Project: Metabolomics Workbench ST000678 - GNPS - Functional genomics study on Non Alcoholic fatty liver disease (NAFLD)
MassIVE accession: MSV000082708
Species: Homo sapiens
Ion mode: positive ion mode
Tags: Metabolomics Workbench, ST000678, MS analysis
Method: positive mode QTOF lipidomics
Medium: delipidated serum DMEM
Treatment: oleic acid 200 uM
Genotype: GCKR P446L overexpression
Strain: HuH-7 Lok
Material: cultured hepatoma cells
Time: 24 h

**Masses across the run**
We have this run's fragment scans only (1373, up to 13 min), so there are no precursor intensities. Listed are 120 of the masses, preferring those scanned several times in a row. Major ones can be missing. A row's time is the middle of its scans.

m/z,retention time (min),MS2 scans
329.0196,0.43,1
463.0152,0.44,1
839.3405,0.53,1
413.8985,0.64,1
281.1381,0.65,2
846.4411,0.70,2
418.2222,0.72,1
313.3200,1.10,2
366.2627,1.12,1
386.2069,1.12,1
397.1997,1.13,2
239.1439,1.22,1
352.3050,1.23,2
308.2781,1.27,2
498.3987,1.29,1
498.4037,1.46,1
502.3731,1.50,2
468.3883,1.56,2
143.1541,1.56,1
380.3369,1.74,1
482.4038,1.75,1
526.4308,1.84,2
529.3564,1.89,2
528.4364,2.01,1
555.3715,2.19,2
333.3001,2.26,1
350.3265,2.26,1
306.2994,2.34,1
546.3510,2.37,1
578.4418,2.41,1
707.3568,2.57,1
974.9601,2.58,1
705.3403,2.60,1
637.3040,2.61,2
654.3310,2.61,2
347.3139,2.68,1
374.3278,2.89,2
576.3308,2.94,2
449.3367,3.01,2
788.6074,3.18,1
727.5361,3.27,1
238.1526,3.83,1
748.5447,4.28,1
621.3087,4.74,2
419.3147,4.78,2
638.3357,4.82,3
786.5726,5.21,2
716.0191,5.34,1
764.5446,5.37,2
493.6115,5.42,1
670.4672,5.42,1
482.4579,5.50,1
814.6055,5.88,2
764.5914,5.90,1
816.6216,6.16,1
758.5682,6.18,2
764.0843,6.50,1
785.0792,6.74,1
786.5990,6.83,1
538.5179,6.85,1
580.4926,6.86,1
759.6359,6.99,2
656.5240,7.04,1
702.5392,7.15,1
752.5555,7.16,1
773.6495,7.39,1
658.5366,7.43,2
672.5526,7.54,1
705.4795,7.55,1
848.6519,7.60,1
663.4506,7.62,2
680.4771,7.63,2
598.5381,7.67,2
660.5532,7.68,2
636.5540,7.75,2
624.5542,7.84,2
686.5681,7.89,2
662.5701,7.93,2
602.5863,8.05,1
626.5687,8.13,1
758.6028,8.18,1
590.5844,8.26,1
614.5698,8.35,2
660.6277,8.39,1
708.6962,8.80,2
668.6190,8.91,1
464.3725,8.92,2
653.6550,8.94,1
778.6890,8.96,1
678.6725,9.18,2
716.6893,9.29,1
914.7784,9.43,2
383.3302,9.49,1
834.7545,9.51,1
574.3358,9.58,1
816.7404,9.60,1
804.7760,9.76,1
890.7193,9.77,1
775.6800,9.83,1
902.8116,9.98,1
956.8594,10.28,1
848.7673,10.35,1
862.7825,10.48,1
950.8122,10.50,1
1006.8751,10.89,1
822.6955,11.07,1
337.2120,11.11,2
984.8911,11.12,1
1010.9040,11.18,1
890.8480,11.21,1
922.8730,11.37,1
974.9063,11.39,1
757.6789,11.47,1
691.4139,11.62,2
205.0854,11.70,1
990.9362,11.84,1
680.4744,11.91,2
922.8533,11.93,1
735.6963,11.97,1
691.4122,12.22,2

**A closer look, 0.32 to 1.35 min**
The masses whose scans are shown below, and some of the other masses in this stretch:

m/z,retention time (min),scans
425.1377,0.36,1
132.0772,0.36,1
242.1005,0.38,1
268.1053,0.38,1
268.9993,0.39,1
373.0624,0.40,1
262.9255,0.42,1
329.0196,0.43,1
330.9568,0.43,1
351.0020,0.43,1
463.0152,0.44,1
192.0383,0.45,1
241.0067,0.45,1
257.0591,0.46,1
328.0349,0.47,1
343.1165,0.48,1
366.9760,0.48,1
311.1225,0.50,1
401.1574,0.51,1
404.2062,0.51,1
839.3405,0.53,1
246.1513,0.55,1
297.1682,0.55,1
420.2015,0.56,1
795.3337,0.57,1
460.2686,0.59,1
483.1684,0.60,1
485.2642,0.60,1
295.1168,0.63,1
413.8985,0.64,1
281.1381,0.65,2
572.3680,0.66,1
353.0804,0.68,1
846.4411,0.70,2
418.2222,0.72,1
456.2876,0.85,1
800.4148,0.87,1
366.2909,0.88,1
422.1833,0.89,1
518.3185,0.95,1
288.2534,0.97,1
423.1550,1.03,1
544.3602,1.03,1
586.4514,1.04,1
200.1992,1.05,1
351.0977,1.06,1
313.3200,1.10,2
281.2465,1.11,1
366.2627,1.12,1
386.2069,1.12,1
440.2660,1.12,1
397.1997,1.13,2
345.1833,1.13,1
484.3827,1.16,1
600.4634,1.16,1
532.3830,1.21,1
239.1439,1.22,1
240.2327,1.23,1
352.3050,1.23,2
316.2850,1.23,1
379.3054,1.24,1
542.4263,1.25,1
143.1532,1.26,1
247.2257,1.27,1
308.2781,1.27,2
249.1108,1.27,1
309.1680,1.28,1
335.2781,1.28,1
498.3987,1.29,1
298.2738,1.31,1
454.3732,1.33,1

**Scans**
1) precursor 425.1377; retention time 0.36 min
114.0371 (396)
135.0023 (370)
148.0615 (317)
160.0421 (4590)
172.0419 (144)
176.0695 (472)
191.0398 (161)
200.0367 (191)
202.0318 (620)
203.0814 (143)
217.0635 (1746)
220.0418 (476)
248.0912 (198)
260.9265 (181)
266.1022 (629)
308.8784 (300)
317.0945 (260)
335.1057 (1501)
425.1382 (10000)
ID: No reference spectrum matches. No confident formula.

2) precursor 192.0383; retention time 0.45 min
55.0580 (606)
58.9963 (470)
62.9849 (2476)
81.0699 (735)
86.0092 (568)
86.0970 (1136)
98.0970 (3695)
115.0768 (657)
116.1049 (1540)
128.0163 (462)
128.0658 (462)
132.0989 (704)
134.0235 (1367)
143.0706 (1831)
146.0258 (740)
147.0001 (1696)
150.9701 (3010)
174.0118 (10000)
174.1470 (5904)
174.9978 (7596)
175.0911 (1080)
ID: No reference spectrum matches. No confident formula.

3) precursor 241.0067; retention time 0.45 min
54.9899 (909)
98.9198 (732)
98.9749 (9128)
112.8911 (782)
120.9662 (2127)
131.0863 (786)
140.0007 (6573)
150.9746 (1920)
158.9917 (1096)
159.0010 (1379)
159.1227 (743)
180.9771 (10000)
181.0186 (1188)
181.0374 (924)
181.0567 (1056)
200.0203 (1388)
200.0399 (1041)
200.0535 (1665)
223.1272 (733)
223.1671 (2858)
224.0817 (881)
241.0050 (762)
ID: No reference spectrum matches. No confident formula.

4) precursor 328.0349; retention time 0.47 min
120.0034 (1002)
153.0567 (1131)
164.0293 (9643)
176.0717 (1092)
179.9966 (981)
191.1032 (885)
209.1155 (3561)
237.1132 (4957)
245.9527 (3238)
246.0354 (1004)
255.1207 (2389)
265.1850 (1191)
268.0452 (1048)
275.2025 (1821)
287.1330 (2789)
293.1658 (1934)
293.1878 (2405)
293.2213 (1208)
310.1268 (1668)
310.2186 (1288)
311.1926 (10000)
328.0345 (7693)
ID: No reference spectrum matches. No confident formula.

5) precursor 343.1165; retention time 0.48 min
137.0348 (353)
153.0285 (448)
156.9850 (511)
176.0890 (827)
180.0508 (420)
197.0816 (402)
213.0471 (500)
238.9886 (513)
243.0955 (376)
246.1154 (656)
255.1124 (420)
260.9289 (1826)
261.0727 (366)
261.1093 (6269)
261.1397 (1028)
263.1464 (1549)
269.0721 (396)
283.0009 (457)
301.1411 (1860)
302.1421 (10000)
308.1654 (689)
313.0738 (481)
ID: Tentative composition C17H20NaO6+. This scan alone may not settle the call.

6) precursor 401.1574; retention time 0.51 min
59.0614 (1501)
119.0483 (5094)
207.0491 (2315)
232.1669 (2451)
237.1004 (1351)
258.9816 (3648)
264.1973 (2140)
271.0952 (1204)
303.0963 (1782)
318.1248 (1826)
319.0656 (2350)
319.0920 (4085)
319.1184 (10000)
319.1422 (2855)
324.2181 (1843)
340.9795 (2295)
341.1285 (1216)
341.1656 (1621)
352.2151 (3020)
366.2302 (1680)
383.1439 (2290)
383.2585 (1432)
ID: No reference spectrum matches. No confident formula. By mass alone: 59.0614 C2H7N2+.

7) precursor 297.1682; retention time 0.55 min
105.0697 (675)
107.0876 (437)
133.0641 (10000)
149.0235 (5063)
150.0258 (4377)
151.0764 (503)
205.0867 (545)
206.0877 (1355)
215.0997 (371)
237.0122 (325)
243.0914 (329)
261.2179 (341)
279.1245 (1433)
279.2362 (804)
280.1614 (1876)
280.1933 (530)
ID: Tentative composition C16H25O5+.

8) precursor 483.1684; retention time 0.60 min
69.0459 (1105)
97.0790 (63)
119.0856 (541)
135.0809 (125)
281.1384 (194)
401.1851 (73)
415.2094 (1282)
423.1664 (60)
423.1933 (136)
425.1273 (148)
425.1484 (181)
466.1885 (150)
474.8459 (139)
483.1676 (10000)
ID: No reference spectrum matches. No confident formula. By mass alone: 135.0809 C9H11O+, 119.0856 C9H11+.

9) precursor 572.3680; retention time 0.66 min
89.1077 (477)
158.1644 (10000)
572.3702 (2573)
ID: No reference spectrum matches. Formula candidates: C32H50N3O6+ 0.11. By mass alone: 158.1644 C8H20N3+.

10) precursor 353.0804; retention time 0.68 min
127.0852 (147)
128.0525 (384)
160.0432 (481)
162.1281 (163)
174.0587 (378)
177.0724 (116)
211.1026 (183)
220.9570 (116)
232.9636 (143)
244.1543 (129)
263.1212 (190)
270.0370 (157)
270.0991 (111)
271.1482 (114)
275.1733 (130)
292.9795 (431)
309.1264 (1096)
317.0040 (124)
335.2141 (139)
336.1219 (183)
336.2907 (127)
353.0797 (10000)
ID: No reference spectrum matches. No confident formula. By mass alone: 162.1281 C11H16N+.

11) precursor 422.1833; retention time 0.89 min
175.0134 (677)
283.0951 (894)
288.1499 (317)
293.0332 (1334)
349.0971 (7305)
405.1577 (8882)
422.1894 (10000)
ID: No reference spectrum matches. No confident formula. Mass differences fit NH3 to 405.1577.

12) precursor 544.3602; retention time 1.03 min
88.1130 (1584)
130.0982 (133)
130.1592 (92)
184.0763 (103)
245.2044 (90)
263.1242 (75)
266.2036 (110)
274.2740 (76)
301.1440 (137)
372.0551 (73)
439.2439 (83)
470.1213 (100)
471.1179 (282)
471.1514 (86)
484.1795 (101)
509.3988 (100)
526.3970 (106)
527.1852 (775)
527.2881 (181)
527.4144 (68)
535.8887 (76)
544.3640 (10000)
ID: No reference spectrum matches. No confident formula. By mass alone: 130.1592 C8H20N+, 88.1130 C5H14N+.

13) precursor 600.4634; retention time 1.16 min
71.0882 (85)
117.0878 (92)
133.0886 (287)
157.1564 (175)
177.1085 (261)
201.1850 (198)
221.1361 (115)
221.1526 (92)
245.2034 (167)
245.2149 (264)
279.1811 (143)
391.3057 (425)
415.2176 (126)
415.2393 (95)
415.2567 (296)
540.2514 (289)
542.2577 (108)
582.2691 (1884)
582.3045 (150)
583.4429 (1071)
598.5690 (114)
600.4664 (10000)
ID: Tentative composition C30H66NO10+. This scan alone may not settle the call.

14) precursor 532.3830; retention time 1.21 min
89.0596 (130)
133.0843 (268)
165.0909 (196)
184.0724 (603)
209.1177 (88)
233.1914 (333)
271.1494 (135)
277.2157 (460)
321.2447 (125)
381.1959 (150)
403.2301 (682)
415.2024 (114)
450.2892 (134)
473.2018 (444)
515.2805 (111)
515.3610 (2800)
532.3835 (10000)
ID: Composition C28H54NO8+; not identified further.

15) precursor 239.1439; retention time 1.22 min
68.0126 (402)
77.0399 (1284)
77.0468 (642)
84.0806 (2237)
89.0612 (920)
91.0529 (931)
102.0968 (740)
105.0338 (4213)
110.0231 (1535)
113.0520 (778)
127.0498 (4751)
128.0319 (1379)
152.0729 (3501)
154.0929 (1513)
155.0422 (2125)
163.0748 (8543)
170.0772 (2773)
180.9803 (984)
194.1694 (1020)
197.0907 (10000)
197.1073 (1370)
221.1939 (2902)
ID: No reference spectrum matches. No confident formula.

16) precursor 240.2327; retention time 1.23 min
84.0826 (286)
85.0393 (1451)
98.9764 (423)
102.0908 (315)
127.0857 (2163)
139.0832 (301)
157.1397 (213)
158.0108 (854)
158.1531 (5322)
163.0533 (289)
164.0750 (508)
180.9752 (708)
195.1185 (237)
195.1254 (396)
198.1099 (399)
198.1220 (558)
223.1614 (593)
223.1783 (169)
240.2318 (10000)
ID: Likely formula C15H29NO ([M+H]+, ion C15H30NO+).

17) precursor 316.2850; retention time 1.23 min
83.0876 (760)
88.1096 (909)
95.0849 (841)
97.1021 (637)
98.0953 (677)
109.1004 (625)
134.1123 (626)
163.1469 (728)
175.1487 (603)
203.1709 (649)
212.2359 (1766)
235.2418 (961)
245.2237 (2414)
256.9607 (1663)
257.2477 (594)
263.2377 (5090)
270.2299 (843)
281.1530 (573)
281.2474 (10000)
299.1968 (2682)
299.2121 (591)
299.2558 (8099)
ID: Tentative composition C18H38NO3+. This scan alone may not settle the call.
Ranked candidates for C18H37NO3 [M+H]+: N,N-bis(2-hydroxyethyl)tetradecanamide, CCCCCCCCCCCCCC(=O)N(CCO)CCO (40%); none of these (60%)

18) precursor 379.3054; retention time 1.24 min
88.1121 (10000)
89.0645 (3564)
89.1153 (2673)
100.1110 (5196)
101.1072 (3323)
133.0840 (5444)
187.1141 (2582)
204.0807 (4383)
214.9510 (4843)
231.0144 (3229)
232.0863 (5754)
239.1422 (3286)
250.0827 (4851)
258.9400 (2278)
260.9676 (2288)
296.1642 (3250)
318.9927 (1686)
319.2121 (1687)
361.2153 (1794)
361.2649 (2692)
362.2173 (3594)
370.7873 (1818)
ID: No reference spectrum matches. No confident formula. By mass alone: 101.1072 C5H13N2+, 88.1121 C5H14N+.

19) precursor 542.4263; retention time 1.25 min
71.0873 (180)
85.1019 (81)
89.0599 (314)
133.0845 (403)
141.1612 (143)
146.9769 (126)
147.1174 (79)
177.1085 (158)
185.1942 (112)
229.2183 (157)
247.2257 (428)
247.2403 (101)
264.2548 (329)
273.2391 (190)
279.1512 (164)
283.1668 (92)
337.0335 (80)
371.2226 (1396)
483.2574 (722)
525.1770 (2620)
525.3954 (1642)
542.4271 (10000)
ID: Tentative composition C27H60NO9+. This scan alone may not settle the call.

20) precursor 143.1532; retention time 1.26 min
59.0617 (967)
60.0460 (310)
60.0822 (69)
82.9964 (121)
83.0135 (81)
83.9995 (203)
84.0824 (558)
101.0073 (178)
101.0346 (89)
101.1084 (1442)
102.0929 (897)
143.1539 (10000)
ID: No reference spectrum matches. No confident formula.

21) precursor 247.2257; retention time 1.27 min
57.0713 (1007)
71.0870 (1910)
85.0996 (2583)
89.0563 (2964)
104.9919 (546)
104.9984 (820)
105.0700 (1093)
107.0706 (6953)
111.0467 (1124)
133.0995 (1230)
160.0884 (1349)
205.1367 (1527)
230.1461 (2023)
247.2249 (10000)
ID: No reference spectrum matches. No confident formula. By mass alone: 107.0706 C4H11O3+.

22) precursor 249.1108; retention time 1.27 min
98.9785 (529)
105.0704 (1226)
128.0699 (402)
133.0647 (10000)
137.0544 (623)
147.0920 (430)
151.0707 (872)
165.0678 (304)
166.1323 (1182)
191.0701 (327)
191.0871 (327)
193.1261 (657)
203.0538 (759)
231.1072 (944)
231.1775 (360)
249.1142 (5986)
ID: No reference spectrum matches. Formula candidates: C14H17O4+ 0.18. By mass alone: 105.0704 C8H9+.

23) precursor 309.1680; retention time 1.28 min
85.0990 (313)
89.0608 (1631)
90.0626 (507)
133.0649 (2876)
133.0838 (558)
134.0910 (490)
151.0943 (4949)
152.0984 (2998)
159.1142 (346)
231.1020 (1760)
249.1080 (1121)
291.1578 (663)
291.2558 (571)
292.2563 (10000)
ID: Tentative composition C17H25O5+. The call may need more than this one scan. Much of the strong signal is not assigned to this ion.

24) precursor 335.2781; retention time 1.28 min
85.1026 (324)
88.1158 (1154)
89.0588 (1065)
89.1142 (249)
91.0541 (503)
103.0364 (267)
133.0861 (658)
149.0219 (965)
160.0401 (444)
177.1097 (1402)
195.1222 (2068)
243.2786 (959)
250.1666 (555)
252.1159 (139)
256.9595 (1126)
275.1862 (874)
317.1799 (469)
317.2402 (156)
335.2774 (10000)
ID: Tentative composition C18H39O5+.

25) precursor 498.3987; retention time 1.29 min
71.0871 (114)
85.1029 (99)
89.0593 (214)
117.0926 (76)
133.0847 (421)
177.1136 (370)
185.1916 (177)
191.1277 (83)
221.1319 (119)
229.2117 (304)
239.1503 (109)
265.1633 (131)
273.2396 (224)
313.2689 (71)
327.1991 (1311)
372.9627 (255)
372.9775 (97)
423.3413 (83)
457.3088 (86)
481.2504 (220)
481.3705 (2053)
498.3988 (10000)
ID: Tentative composition C25H56NO8+. This scan alone may not settle the call.

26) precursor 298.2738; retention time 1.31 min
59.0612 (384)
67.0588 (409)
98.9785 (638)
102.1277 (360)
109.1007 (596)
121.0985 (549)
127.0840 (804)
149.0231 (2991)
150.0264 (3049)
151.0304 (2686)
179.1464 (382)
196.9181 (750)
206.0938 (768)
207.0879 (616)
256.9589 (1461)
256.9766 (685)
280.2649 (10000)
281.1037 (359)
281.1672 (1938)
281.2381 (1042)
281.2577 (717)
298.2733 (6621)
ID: Composition C18H36NO2+; not identified further. This scan alone may not settle the call.

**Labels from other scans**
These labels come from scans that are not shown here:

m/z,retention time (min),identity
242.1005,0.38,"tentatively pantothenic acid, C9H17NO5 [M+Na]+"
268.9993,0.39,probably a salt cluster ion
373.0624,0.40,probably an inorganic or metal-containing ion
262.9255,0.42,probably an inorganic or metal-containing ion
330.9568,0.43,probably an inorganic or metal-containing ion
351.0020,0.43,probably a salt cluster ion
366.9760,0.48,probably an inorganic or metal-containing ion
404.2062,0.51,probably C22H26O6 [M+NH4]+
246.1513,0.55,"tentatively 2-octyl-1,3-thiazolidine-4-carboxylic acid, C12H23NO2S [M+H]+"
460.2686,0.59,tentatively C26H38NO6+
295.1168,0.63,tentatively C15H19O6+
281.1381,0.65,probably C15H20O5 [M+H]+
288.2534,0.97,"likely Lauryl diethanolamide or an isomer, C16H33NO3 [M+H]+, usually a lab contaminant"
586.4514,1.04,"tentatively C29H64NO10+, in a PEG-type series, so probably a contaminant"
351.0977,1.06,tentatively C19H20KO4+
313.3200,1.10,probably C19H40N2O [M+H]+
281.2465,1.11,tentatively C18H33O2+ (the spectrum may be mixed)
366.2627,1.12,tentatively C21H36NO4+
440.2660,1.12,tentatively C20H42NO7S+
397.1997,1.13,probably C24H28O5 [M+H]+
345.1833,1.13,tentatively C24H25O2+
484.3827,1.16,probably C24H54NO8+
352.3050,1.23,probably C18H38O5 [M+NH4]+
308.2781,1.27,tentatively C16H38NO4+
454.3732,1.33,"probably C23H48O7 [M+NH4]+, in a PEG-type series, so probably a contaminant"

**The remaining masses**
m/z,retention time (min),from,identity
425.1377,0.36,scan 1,unknown
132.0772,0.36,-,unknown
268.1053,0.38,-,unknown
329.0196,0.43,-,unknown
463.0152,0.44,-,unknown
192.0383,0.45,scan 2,unknown
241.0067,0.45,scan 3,unknown
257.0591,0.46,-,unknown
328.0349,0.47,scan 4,unknown
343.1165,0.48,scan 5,tentatively C17H20NaO6+
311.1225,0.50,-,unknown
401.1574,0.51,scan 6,unknown
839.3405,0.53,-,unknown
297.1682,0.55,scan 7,tentatively C16H25O5+
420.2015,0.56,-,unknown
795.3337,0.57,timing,probably [2M+Na]+ of the molecule that gives 404.2062 (C22H26O6)
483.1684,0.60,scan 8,unknown
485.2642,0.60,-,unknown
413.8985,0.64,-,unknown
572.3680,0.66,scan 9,unknown
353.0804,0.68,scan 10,unknown
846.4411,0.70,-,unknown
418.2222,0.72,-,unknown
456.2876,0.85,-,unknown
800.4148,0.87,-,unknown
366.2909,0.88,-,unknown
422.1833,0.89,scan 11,unknown
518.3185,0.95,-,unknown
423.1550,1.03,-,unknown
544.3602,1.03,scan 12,unknown
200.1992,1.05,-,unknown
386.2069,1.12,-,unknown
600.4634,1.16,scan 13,tentatively C30H66NO10+
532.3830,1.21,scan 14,probably C28H54NO8+
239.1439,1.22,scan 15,unknown
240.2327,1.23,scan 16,probably C15H29NO [M+H]+
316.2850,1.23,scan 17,tentatively C18H38NO3+
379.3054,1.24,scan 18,unknown
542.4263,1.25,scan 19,"tentatively C27H60NO9+, in a PEG-type series, so probably a contaminant"
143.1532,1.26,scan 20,unknown
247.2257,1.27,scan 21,unknown
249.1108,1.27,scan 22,unknown
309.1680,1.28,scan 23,tentatively C17H25O5+ (the spectrum may be mixed)
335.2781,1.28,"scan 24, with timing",probably [M+H]+ of the molecule that gives 352.3050 (C18H38O5)
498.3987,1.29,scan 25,"tentatively C25H56NO8+, in a PEG-type series, so probably a contaminant"
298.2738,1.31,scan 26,probably C18H36NO2+

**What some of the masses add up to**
- At 0.51 min, 2 masses probably come from one molecule, C22H26O6: 404.2062 [M+NH4]+ and 795.3337 [2M+Na]+.
- At 1.23 min, 2 masses probably come from one molecule, C18H38O5: 352.3050 [M+NH4]+ and 335.2781 [M+H]+.